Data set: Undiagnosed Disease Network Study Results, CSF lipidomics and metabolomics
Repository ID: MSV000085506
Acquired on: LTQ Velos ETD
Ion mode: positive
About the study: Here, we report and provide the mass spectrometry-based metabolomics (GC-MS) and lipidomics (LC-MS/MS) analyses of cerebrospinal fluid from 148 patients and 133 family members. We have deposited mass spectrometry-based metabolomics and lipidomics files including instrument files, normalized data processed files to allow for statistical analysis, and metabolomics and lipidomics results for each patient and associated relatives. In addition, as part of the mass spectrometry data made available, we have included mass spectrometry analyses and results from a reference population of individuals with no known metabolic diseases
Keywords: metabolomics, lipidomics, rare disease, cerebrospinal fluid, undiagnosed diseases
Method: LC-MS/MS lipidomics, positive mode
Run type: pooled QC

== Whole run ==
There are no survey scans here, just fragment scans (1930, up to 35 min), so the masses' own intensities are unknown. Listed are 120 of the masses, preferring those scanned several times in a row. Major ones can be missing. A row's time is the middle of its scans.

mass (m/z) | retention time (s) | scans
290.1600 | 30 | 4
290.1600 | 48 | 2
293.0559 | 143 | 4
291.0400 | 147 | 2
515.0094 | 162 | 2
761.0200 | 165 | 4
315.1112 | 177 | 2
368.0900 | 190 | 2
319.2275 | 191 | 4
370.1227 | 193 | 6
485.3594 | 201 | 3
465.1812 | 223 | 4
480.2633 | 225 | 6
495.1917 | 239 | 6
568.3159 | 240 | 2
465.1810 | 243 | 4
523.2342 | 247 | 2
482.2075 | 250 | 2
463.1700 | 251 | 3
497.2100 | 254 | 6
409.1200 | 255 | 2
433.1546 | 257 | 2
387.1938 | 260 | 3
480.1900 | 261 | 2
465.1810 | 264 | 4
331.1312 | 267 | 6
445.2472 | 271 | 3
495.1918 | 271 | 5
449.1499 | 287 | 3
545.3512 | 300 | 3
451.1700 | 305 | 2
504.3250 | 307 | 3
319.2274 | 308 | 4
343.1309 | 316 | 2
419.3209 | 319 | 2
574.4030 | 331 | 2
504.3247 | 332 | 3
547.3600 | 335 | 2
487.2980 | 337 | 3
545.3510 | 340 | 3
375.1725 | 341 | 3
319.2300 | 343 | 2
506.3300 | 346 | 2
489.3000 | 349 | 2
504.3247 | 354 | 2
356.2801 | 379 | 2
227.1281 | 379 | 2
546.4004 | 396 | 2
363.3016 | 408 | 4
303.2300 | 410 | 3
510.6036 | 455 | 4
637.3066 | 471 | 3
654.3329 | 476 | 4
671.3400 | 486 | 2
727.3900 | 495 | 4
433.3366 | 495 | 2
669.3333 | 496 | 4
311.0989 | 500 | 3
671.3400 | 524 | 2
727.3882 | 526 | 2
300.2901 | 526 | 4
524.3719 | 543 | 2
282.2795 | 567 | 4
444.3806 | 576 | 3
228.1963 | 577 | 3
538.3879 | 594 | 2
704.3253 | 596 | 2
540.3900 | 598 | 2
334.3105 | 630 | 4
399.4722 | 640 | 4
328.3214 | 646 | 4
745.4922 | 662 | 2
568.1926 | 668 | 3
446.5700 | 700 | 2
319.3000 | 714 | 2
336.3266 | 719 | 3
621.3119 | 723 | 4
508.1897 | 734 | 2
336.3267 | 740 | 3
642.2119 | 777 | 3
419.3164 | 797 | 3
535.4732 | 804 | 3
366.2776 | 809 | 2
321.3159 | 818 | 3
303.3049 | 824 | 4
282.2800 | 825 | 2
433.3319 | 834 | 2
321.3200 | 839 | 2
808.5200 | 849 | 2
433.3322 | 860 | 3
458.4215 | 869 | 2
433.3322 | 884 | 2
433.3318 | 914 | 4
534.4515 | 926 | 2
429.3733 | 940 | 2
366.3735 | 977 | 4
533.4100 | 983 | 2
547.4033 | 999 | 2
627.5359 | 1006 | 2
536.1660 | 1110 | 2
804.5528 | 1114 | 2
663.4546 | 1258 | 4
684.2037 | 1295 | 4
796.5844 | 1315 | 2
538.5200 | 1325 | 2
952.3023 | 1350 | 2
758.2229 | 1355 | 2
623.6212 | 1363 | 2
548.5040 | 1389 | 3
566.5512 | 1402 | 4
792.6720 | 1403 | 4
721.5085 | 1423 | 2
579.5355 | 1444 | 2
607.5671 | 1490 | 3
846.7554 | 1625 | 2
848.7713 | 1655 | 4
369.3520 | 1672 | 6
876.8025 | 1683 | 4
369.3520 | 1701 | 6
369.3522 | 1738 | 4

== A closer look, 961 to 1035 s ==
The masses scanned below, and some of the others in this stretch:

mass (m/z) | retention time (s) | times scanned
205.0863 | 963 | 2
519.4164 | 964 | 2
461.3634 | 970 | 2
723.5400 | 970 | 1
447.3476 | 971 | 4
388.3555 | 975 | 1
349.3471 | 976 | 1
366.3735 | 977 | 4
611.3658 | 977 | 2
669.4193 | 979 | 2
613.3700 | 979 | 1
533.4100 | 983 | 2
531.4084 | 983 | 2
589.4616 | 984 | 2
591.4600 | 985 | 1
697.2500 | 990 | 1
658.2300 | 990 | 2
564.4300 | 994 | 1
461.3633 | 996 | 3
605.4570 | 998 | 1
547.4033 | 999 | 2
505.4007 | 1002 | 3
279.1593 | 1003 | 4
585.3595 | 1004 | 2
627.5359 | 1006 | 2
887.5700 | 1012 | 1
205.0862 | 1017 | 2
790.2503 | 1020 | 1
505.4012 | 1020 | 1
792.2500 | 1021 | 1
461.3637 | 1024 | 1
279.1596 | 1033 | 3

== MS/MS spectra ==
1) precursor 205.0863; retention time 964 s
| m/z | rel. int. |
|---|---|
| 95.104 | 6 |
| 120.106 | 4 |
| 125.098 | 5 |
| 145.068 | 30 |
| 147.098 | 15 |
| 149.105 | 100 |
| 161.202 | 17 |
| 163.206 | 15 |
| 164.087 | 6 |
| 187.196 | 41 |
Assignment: Best ion formula, uncertain: C12H13O3+. This scan alone may not settle the call. Much of the strong signal is not assigned to this ion.

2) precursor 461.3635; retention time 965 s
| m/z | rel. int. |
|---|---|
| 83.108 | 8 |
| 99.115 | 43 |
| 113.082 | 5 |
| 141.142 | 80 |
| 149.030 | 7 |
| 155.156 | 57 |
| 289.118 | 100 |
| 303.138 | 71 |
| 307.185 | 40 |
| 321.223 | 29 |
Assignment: Ion formula C29H49O4+; adduct and structure open. This scan alone may not settle the call. Much of the strong signal is not assigned to this ion.

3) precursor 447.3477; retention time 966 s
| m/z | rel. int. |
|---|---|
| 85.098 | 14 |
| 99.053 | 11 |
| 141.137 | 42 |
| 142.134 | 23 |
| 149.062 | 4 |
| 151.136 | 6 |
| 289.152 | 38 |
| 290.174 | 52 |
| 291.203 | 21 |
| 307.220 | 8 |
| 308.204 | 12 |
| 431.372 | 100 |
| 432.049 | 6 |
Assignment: Best ion formula, uncertain: C28H47O4+. This scan alone may not settle the call. Much of the strong signal is not assigned to this ion.

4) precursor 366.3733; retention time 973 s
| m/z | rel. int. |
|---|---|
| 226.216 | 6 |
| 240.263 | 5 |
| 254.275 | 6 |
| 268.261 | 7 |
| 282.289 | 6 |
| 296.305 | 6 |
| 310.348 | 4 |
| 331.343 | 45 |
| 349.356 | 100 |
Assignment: Ion formula C24H48NO+; adduct and structure open. This scan alone may not settle the call. Much of the strong signal is not assigned to this ion.

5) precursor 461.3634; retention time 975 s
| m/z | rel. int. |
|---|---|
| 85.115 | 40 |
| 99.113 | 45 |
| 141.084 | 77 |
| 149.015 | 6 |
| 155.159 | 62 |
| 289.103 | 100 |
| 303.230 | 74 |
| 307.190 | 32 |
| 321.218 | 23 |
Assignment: Ion formula C29H49O4+; adduct and structure open. This scan alone may not settle the call. Much of the strong signal is not assigned to this ion.

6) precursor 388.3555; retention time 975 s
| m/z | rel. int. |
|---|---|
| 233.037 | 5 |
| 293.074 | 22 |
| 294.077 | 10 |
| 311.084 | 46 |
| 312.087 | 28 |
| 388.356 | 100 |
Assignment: Best ion formula, uncertain: C24H47NNaO+. Another ion of the same compound would help confirm this.

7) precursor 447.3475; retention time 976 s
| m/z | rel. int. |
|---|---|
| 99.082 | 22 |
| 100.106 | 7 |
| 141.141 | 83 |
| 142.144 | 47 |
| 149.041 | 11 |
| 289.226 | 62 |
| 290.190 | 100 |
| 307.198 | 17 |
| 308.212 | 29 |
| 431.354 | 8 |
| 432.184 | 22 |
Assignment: Best ion formula, uncertain: C28H47O4+. Much of the strong signal is not assigned to this ion.

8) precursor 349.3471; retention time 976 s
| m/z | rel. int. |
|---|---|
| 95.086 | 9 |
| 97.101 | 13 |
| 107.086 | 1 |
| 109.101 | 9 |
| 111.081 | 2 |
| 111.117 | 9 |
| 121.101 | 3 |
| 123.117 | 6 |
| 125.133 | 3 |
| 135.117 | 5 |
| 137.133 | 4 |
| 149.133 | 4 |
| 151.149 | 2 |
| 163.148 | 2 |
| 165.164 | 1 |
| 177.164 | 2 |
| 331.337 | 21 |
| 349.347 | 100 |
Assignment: Probably FA 24:1, C24H46O2, as [M+H-H2O]+.
Assigned peaks:
- 95.086: C7H11+
- 97.101: C7H13+
- 107.086: C8H11+
- 109.101: C8H13+
- 111.081: C7H11O+
- 111.117: C8H15+
- 121.101: C9H13+
- 123.117: C9H15+
- 125.133: C9H17+
- 135.117: C10H15+
- 137.133: C10H17+
- 149.133: C11H17+
- 151.149: C11H19+ (loss of C13H26O)
- 163.148: C12H19+ (loss of C12H26O)
- 165.164: C12H21+ (loss of C12H24O)
- 177.164: C13H21+ (loss of C11H24O)
- 331.337: C24H43+ (loss of H2O)
- 349.347: C24H45O+ (precursor)

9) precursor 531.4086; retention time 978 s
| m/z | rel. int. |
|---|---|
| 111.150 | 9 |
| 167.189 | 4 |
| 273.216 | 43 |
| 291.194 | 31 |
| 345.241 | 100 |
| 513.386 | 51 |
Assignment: Ion formula C30H59O5S+; adduct and structure open. This scan alone may not settle the call. Much of the strong signal is not assigned to this ion.

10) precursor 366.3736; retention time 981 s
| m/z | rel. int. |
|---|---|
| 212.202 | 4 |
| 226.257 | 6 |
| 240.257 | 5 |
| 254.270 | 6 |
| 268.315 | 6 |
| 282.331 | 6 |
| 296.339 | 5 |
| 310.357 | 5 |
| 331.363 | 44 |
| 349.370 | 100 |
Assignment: Best ion formula, uncertain: C24H48NO+.
Assigned peaks:
- 212.202: C13H26NO+ (loss of C11H22)

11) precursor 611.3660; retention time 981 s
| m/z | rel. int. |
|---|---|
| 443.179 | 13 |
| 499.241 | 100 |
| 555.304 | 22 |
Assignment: Best ion formula, uncertain: C40H52O3P+. Class: Benzene and substituted derivatives.
Chance of each structure for C40H51O3P [M+H]+:
- CC(C)(C)c1ccc(OP(Oc2ccc(-c3ccccc3)cc2)Oc2ccc(C(C)(C)C)cc2C(C)(C)C)c(C(C)(C)C)c1 (in silico), p=0.10
- not listed, p=0.90
Assigned peaks:
- 443.179: C28H28O3P+ (loss of C12H24)
- 499.241: C32H36O3P+ (loss of C8H16)
- 555.304: C36H44O3P+ (loss of C4H8)

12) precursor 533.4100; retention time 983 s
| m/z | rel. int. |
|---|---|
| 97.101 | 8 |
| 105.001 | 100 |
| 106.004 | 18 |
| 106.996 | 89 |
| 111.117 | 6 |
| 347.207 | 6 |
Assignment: By mass alone: 111.117 C8H15+, 97.101 C7H13+. Formula: undetermined. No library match.

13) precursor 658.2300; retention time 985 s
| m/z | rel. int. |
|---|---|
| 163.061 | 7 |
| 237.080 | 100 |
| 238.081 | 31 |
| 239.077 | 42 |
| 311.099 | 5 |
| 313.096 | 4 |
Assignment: By mass alone: 163.061 C6H11O5+. Ranked ion formulas (unconfirmed): C34H38ClN3NaO7+ 0.10. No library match.

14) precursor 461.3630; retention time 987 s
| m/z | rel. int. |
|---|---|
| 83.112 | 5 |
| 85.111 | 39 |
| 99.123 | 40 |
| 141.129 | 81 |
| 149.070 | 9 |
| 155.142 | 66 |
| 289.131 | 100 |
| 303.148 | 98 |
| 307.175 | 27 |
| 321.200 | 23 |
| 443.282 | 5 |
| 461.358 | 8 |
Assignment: Best ion formula, uncertain: C29H49O4+. Much of the strong signal is not assigned to this ion.

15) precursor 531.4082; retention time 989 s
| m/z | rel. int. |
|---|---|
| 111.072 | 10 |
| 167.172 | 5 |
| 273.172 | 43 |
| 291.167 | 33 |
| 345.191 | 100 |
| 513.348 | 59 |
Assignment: Best ion formula, uncertain: C30H59O5S+. This scan alone may not settle the call. Much of the strong signal is not assigned to this ion.

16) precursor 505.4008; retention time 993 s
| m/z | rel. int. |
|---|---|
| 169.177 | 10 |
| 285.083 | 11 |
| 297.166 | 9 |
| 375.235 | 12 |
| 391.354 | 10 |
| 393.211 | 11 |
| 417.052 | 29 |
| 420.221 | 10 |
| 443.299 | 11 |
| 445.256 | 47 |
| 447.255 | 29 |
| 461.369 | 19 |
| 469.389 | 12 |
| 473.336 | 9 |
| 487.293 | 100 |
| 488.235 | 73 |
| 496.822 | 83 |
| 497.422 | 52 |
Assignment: Best ion formula, uncertain: C30H53N2O4+. This scan alone may not settle the call. Much of the strong signal is not assigned to this ion.

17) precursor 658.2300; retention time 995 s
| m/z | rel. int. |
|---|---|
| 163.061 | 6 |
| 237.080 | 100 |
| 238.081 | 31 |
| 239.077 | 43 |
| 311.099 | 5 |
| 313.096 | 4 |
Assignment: By mass alone: 163.061 C6H11O5+. Ranked ion formulas (unconfirmed): C34H38ClN3NaO7+ 0.09. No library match.

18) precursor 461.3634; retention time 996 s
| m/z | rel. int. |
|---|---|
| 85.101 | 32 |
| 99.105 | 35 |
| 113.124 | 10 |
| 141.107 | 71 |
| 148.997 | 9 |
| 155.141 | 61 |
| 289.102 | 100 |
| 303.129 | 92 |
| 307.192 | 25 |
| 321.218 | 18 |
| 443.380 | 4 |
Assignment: Ion formula C29H49O4+; adduct and structure open. This scan alone may not settle the call. Much of the strong signal is not assigned to this ion.

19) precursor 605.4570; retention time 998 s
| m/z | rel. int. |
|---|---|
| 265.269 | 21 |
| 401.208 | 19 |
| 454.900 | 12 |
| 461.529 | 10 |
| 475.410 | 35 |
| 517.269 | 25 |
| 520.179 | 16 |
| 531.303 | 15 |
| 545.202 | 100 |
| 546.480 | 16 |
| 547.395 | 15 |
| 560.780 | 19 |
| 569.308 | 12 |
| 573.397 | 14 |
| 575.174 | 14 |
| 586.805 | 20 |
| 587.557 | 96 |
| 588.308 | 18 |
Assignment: Best ion formula, uncertain: C32H65N2O6S+. Another ion of the same compound would help confirm this.

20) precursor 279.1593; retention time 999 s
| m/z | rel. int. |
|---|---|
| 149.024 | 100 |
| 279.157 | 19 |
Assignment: [M+H]+ of C16H22O4; a weak lead is Dibutyl phthalate, CCCCOC(=O)c1ccccc1C(=O)OCCCC or something close to it.
Assigned peaks:
- 149.024: C8H5O3+ (loss of C8H18O)
- 279.157: C16H23O4+ (precursor)

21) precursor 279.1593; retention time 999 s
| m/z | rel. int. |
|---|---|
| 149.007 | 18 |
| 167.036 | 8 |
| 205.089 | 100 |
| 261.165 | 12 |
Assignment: Best ion formula, uncertain: C16H23O4+. Much of the strong signal is not assigned to this ion.

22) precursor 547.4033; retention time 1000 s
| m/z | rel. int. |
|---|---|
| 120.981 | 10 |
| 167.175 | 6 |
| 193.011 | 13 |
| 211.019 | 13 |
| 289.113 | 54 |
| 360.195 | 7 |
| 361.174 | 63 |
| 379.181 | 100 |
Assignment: Best ion formula, uncertain: C30H59O6S+. This scan alone may not settle the call. Much of the strong signal is not assigned to this ion.

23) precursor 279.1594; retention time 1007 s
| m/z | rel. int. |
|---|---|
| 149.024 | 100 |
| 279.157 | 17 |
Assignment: [M+H]+ of C16H22O4; a weak lead is Dibutyl phthalate, CCCCOC(=O)c1ccccc1C(=O)OCCCC or something close to it.
Assigned peaks:
- 149.024: C8H5O3+ (loss of C8H18O)
- 279.157: C16H23O4+ (precursor)

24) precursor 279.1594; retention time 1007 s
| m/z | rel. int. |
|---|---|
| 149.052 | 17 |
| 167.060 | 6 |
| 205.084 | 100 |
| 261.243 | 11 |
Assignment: Best ion formula, uncertain: C16H23O4+. Much of the strong signal is not assigned to this ion.

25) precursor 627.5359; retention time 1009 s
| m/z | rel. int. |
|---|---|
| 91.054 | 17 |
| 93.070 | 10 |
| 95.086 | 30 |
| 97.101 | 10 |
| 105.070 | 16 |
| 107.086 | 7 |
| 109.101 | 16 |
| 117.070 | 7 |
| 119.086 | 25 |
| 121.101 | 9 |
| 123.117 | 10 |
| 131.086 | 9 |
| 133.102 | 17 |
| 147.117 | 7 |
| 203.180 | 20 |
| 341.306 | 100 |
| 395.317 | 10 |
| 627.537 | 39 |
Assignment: Best ion formula, uncertain: C41H71O4+.
Assigned peaks:
- 91.054: C7H7+
- 93.070: C7H9+
- 95.086: C7H11+
- 97.101: C7H13+
- 105.070: C8H9+
- 107.086: C8H11+
- 109.101: C8H13+
- 117.070: C9H9+
- 119.086: C9H11+
- 121.101: C9H13+
- 123.117: C9H15+
- 131.086: C10H11+
- 133.102: C10H13+
- 147.117: C11H15+
- 203.180: C15H23+
- 341.306: C21H41O3+
- 395.317: C24H43O4+
- 627.537: C41H71O4+ (precursor)

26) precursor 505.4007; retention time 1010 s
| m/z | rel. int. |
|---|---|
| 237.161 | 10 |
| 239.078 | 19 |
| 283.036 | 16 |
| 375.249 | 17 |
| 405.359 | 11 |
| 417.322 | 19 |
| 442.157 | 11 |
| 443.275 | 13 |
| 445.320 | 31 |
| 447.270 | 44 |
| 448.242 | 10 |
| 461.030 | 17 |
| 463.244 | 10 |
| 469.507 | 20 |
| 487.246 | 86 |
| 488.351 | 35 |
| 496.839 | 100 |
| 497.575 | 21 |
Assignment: Best ion formula, uncertain: C30H53N2O4+. This scan alone may not settle the call.

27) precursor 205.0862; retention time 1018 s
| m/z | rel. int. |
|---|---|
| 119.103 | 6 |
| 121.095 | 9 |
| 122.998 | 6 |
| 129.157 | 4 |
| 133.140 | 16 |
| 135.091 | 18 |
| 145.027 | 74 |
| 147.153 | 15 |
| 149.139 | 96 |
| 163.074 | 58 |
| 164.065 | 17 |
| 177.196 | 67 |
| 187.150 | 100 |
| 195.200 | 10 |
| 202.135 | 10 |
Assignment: Best ion formula, uncertain: C12H13O3+. This scan alone may not settle the call. Much of the strong signal is not assigned to this ion.

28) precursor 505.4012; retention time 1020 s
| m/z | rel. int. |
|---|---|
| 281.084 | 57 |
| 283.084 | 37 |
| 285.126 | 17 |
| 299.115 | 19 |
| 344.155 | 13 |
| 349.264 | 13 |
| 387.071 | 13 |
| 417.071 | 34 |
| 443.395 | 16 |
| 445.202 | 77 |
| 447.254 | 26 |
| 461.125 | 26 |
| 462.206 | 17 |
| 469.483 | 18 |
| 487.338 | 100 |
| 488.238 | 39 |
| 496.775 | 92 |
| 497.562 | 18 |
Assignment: Best ion formula, uncertain: C30H53N2O4+. This scan alone may not settle the call. Much of the strong signal is not assigned to this ion.

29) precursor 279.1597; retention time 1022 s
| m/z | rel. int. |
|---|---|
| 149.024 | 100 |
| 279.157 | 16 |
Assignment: [M+H]+ of C16H22O4; a weak lead is Dibutyl phthalate, CCCCOC(=O)c1ccccc1C(=O)OCCCC or something close to it.
Assigned peaks:
- 149.024: C8H5O3+ (loss of C8H18O)
- 279.157: C16H23O4+ (precursor)

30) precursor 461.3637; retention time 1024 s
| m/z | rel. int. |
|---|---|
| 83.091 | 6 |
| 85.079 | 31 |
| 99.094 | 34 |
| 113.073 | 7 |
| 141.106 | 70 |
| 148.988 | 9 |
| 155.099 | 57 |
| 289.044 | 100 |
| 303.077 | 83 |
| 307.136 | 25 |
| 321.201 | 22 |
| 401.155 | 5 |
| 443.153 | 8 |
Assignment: Best ion formula, uncertain: C29H49O4+. This scan alone may not settle the call. Much of the strong signal is not assigned to this ion.

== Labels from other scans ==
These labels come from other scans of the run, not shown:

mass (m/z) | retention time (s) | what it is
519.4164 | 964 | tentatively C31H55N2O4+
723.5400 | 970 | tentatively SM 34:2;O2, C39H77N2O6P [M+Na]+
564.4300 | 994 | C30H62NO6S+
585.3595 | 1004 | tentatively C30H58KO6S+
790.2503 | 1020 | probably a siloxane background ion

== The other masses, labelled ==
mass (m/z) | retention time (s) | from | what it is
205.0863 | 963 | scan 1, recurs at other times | tentatively C12H13O3+ (the spectrum may be mixed) (perhaps background, or a peak's tail)
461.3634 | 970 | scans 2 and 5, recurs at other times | probably C29H49O4+ (the spectrum may be mixed) (perhaps background, or a peak's tail)
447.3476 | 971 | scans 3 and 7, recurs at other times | tentatively C28H47O4+ (the spectrum may be mixed) (perhaps background, or a peak's tail)
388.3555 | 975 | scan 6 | tentatively C24H47NNaO+
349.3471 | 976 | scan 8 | likely FA 24:1, C24H46O2 [M+H-H2O]+
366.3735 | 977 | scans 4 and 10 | probably C24H48NO+ (the spectrum may be mixed)
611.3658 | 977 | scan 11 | tentatively C40H52O3P+
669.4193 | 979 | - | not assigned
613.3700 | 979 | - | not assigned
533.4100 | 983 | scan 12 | not assigned
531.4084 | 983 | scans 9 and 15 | probably C30H59O5S+ (the spectrum may be mixed)
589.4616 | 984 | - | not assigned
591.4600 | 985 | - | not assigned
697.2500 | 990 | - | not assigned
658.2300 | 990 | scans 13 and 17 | not assigned
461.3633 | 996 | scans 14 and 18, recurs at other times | tentatively C29H49O4+ (the spectrum may be mixed) (perhaps background, or a peak's tail)
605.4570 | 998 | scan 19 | tentatively C32H65N2O6S+
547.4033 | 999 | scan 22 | tentatively C30H59O6S+ (the spectrum may be mixed)
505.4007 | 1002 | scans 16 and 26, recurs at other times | tentatively C30H53N2O4+ (the spectrum may be mixed) (perhaps background, or a peak's tail)
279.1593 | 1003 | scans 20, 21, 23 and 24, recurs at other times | tentatively Dibutyl phthalate or an isomer, C16H22O4 [M+H]+, usually a lab contaminant (perhaps background, or a peak's tail)
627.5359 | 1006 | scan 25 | tentatively C41H71O4+
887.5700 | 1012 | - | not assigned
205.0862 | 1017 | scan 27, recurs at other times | tentatively C12H13O3+ (the spectrum may be mixed) (perhaps background, or a peak's tail)
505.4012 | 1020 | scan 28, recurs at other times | tentatively C30H53N2O4+ (the spectrum may be mixed) (perhaps background, or a peak's tail)
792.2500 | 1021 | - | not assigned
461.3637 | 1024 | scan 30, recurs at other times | tentatively C29H49O4+ (the spectrum may be mixed) (perhaps background, or a peak's tail)
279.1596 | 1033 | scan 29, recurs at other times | tentatively Dibutyl phthalate or an isomer, C16H22O4 [M+H]+, usually a lab contaminant (perhaps background, or a peak's tail)